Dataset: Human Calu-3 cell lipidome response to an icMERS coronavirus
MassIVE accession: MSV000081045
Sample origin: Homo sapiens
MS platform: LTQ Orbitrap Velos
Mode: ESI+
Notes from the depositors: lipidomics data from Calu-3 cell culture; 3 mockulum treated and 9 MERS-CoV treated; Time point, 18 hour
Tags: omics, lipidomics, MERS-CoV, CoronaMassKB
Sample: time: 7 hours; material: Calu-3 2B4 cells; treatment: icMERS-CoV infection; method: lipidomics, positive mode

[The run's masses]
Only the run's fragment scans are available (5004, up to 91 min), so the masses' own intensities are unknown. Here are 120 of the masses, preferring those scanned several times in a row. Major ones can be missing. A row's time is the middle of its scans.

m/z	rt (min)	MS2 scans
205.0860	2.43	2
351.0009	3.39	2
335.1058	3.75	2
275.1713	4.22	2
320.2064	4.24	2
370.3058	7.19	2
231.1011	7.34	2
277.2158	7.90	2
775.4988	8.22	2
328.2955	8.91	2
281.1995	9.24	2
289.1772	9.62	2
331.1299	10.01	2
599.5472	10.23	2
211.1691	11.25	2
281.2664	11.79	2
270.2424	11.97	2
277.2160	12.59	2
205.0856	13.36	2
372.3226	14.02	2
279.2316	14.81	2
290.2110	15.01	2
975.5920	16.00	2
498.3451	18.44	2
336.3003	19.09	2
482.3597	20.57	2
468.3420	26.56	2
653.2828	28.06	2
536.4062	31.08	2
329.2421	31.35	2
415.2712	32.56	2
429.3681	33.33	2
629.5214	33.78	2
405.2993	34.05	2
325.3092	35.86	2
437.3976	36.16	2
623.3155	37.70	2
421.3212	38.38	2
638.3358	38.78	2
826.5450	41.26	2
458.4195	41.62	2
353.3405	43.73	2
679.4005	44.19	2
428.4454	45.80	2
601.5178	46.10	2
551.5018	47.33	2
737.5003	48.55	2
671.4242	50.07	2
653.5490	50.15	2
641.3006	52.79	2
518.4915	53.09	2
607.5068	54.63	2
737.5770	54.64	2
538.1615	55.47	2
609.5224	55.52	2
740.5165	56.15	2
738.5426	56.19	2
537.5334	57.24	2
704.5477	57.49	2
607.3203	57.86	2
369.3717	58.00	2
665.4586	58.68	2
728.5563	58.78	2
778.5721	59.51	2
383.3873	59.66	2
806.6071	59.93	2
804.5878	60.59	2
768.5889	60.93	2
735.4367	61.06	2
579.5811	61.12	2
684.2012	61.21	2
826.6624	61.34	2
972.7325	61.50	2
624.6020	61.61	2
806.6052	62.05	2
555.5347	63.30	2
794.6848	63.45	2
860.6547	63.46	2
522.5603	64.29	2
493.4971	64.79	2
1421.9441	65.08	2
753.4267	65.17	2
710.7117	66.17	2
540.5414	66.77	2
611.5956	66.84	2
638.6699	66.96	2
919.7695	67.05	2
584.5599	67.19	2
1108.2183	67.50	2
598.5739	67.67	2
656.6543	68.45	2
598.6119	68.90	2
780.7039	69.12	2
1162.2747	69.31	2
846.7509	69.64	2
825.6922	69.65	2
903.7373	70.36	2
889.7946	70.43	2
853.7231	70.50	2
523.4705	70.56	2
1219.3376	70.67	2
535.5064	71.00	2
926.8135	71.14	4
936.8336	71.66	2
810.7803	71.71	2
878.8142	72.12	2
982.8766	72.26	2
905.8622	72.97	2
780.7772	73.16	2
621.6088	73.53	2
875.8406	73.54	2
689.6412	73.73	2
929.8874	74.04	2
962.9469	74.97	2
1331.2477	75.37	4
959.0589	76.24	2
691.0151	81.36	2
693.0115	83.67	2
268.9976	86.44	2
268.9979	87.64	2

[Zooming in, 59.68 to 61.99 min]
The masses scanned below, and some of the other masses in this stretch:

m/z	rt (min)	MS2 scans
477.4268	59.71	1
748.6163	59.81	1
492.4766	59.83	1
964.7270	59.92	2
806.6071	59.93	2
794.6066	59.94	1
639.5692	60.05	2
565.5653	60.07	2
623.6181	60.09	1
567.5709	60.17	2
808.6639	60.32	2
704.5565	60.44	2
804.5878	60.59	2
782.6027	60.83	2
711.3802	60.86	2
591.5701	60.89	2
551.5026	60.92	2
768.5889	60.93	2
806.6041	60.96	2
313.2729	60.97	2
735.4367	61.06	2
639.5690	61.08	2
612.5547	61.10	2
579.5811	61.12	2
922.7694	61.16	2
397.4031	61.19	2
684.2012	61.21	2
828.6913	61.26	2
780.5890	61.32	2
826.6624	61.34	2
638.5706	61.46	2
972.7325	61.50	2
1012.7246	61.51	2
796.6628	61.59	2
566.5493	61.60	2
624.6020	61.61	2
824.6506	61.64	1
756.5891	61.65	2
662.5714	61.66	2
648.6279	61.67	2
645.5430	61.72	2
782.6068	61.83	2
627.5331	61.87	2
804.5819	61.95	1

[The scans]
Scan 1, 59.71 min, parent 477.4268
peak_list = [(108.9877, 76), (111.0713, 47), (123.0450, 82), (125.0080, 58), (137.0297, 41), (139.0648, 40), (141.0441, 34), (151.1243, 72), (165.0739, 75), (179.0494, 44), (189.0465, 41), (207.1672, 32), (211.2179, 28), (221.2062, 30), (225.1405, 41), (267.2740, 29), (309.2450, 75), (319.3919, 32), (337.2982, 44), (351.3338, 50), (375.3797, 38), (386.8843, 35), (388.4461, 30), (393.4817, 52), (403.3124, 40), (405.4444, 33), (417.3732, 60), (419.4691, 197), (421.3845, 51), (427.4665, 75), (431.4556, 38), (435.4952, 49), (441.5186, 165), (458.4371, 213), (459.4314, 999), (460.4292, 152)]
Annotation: Ion formula probably C29H58NaO3+. This ion alone may not settle the call.

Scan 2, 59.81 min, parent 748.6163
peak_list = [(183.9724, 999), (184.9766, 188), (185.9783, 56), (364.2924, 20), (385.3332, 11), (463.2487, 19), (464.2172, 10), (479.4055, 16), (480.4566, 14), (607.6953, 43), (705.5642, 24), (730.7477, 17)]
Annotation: Ion formula probably C42H87NO7P+. A better scan would help confirm this. Much of the strong signal is not assigned to this ion.

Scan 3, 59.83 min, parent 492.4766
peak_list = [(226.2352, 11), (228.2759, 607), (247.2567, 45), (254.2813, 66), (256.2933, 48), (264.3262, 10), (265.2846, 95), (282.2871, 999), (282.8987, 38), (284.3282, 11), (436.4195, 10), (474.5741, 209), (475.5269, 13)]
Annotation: Ion formula probably C32H62NO2+. A better scan would help confirm this. Much of the strong signal is not assigned to this ion.

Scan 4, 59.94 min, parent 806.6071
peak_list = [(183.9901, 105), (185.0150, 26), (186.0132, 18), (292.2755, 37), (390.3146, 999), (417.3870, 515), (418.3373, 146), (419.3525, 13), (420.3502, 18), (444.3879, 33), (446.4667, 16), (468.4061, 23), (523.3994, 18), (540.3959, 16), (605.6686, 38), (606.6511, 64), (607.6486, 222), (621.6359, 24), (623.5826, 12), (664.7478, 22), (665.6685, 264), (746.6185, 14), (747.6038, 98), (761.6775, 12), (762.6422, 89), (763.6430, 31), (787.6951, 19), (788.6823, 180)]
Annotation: Ion formula probably C47H85NO7P+. A better scan would help confirm this.
Peaks:
  m/z 747.6038 C46H84O5P+ (loss of CHNO2)

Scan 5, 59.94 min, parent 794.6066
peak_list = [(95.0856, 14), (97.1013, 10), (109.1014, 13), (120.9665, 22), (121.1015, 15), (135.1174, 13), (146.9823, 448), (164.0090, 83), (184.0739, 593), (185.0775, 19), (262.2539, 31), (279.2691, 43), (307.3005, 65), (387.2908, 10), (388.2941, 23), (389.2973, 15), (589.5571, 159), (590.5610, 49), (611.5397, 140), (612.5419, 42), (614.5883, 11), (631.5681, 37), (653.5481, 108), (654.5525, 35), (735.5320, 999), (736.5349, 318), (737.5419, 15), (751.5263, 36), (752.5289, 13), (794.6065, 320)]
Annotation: Tentatively the lipid PC O-36:2 (C44H86NO7P, [M+Na]+).
Peaks:
  m/z 794.6065 C44H86NNaO7P+ (precursor)
  m/z 735.5320 C41H77NaO7P+ (loss of C3H9N)
  m/z 589.5571 C39H73O3+
  m/z 307.3005 C21H39O+
  m/z 279.2691 C19H35O+
  m/z 164.0090 C2H8NNaO4P+
  m/z 146.9823 C2H5NaO4P+

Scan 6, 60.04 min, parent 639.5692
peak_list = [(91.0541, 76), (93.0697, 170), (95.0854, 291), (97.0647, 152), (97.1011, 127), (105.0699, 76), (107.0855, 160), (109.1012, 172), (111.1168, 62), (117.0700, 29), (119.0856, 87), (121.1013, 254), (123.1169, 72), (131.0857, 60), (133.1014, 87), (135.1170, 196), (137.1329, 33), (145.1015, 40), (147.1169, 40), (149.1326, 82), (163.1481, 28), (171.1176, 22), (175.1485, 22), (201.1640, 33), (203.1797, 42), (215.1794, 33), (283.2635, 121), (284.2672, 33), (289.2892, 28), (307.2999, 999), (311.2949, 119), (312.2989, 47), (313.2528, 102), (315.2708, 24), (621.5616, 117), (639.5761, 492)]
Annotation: Ion formula probably C43H75O3+.
Peaks:
  m/z 639.5761 C43H75O3+ (precursor)
  m/z 621.5616 C43H73O2+ (loss of H2O)
  m/z 313.2528 C22H33O+
  m/z 311.2949 C20H39O2+
  m/z 307.2999 C21H39O+
  m/z 283.2635 C18H35O2+
  m/z 203.1797 C15H23+
  m/z 149.1326 C11H17+
  m/z 147.1169 C11H15+
  m/z 135.1170 C10H15+
  m/z 133.1014 C10H13+
  m/z 131.0857 C10H11+
  m/z 123.1169 C9H15+
  m/z 121.1013 C9H13+
  m/z 119.0856 C9H11+
  m/z 111.1168 C8H15+
  m/z 109.1012 C8H13+
  m/z 107.0855 C8H11+
  m/z 105.0699 C8H9+
  m/z 97.1011 C7H13+
  m/z 97.0647 C6H9O+
  m/z 95.0854 C7H11+
  m/z 93.0697 C7H9+
  m/z 91.0541 C7H7+

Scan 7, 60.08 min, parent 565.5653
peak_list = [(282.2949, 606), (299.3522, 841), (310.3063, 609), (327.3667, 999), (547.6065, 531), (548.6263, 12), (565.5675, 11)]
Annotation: The ion is C36H73N2O2+. A better scan would help confirm this. Much of the strong signal is not assigned to this ion.

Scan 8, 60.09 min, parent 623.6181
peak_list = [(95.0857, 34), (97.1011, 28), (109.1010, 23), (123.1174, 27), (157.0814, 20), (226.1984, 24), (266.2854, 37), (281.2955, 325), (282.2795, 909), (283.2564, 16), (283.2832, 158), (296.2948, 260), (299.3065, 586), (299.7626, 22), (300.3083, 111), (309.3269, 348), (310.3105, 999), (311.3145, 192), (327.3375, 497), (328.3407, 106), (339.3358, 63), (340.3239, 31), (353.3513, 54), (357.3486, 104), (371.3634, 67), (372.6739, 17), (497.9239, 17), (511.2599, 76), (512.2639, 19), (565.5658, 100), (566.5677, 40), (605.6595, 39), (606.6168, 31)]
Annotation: Ion formula probably C38H79N4O2+. A better scan would help confirm this.
Possible structures for C38H78N4O2 [M+H]+ (probability):
  CCCCCCCCCCCCCCCC(=O)NCCNCCNCCNC(=O)CCCCCCCCCCCCCCC: 0.27
  something else: 0.73
Peaks:
  m/z 565.5658 C36H73N2O2+ (loss of C2H6N2)
  m/z 371.3634 C22H47N2O2+
  m/z 357.3486 C21H45N2O2+
  m/z 327.3375 C20H43N2O+
  m/z 310.3105 C20H40NO+
  m/z 309.3269 C20H41N2+
  m/z 299.3065 C18H39N2O+
  m/z 296.2948 C19H38NO+
  m/z 282.2795 C18H36NO+
  m/z 281.2955 C18H37N2+

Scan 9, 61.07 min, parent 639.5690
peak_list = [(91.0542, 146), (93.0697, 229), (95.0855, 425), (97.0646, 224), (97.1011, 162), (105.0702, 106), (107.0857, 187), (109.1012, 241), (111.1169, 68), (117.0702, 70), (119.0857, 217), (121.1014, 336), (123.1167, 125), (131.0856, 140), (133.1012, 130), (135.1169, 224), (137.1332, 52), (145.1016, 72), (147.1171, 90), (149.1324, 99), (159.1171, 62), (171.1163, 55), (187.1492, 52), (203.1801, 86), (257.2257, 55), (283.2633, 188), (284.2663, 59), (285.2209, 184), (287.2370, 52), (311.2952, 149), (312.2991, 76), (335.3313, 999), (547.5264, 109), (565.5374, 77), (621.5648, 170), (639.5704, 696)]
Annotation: Tentative formulas, best first: C43H75O3+, score 0.87. The first would be C43H74O3 as [M+H]+. If C43H75O3+: fragment formulas: 565.5374 C40H69O+, 547.5264 C40H67+, 335.3313 C23H43O+, 311.2952 C20H39O2+, 287.2370 C20H31O+, 285.2209 C20H29O+, 283.2633 C18H35O2+, 257.2257 C19H29+, 203.1801 C15H23+, 187.1492 C14H19+, 171.1163 C13H15+, 159.1171 C12H15+, 149.1324 C11H17+, 147.1171 C11H15+, 145.1016 C11H13+, 137.1332 C10H17+, 135.1169 C10H15+, 133.1012 C10H13+, 131.0856 C10H11+, 123.1167 C9H15+, 121.1014 C9H13+, 119.0857 C9H11+, 117.0702 C9H9+, 111.1169 C8H15+, 109.1012 C8H13+, 107.0857 C8H11+, 105.0702 C8H9+, 97.1011 C7H13+, 97.0646 C6H9O+, 95.0855 C7H11+, 93.0697 C7H9+, 91.0542 C7H7+. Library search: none.

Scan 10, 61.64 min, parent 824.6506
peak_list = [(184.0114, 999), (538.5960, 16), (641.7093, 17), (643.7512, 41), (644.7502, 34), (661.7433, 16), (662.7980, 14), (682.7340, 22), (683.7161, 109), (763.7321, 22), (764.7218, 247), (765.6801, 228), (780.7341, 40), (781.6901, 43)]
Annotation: The ion is C48H91NO7P+. A better scan would help confirm this.

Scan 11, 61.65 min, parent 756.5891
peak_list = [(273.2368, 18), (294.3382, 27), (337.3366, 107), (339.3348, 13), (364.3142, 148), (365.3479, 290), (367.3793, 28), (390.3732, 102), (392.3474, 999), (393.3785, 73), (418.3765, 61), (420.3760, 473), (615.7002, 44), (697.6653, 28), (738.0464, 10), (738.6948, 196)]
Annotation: Ion formula probably C43H83NO7P+. A better scan would help confirm this.

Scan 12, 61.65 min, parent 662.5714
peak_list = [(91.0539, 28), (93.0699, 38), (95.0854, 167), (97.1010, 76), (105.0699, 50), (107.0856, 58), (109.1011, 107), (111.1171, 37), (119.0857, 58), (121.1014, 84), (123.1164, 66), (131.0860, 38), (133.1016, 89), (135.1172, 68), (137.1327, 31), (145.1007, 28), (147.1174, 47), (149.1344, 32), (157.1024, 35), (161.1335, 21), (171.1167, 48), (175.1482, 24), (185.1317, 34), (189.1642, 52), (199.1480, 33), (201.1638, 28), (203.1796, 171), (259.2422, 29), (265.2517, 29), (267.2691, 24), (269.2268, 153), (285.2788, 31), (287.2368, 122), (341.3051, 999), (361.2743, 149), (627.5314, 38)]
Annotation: [M+NH4]+ of DG 18:0_20:4, C41H72O5 (rule-based lipid annotation).
Peaks:
  m/z 361.2743 C23H37O3+
  m/z 341.3051 C21H41O3+
  m/z 287.2368 C20H31O+
  m/z 269.2268 C20H29+
  m/z 203.1796 C15H23+
  m/z 189.1642 C14H21+
  m/z 171.1167 C13H15+
  m/z 147.1174 C11H15+
  m/z 135.1172 C10H15+
  m/z 133.1016 C10H13+
  m/z 123.1164 C9H15+
  m/z 121.1014 C9H13+
  m/z 119.0857 C9H11+
  m/z 109.1011 C8H13+
  m/z 107.0856 C8H11+
  m/z 105.0699 C8H9+
  m/z 97.1010 C7H13+
  m/z 95.0854 C7H11+

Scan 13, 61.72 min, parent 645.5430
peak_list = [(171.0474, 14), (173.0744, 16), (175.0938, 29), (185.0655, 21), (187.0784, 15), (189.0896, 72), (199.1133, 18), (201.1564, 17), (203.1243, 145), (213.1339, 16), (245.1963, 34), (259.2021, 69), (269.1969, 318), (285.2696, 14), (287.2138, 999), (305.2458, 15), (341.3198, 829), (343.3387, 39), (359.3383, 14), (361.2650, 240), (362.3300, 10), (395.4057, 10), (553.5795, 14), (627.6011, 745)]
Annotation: Elutes with scan 12, and together they fit one molecule, C41H72O5, as [M+NH4]+ there and [M+H]+ here. That would make the ion C41H73O5+.

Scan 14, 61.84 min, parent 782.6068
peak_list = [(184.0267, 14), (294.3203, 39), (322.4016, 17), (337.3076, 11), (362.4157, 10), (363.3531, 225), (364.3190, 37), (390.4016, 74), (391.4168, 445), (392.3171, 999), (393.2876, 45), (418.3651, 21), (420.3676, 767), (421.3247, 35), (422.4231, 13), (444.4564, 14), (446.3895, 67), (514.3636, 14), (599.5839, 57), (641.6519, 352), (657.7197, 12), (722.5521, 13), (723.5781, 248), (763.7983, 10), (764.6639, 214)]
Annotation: Ion formula probably C45H85NO7P+. A better scan would help confirm this.

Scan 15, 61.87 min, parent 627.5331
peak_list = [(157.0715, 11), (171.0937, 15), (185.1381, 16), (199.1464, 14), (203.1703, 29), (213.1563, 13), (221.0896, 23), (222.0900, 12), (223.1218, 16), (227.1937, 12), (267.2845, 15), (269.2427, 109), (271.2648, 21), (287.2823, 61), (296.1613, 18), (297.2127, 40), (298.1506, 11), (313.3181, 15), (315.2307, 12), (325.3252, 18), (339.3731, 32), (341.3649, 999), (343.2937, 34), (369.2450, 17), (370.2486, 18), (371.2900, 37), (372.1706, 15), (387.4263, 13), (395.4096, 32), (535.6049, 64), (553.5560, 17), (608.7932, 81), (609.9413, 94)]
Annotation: The ion is C41H71O4+. A better scan would help confirm this. Much of the strong signal is not assigned to this ion.

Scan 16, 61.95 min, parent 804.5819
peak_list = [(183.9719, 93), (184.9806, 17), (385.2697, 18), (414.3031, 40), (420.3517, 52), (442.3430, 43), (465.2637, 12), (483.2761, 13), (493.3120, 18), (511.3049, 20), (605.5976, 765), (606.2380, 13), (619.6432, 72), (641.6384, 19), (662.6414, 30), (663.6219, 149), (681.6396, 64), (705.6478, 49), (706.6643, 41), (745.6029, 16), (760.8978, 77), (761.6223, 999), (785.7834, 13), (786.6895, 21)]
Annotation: Ion formula probably C45H84NNaO7P+. A better scan would help confirm this. Much of the strong signal is not assigned to this ion.

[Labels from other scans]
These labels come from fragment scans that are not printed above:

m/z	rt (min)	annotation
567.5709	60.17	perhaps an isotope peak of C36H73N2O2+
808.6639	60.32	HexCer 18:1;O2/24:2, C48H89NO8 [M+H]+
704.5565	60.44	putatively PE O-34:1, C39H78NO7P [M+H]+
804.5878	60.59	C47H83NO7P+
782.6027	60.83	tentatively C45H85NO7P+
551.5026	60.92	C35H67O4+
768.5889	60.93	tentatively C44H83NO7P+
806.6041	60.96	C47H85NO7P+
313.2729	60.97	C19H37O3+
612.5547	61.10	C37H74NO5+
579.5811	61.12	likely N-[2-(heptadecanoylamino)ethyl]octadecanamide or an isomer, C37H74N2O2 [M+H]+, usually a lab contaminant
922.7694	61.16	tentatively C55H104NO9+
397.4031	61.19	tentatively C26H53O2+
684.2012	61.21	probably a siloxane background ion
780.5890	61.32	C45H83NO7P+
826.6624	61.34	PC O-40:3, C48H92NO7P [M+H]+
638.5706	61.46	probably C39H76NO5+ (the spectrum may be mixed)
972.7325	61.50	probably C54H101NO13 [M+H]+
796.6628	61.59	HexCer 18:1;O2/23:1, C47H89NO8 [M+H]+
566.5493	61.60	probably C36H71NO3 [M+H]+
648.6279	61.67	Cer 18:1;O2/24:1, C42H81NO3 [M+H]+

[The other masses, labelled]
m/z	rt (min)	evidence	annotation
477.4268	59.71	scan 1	tentatively C29H58NaO3+
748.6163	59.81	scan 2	tentatively C42H87NO7P+ (the spectrum may be mixed)
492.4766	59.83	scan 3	tentatively C32H62NO2+ (the spectrum may be mixed)
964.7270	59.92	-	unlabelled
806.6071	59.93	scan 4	tentatively C47H85NO7P+
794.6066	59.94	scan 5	tentatively PC O-36:2, C44H86NO7P [M+Na]+
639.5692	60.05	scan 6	tentatively C43H75O3+
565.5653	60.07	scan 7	probably C36H73N2O2+ (the spectrum may be mixed)
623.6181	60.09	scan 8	tentatively C38H79N4O2+
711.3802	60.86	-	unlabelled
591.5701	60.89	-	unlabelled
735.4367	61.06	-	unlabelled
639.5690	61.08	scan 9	unlabelled
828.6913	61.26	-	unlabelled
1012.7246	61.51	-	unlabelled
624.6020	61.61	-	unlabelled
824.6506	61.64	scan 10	probably C48H91NO7P+
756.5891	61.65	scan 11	tentatively C43H83NO7P+
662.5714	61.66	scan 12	DG 18:0_20:4, C41H72O5 [M+NH4]+
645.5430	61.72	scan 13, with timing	probably [M+H]+ of the molecule that gives 662.5714 (DG 18:0_20:4)
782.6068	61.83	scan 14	tentatively C45H85NO7P+
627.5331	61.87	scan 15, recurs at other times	probably C41H71O4+ (the spectrum may be mixed) (perhaps background, or a peak's tail)
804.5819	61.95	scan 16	tentatively C45H84NNaO7P+ (the spectrum may be mixed)

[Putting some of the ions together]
- At 61.66 min, 2 masses probably come from one molecule, DG 18:0_20:4 (C41H72O5): 662.5714 [M+NH4]+ and 645.5430 [M+H]+.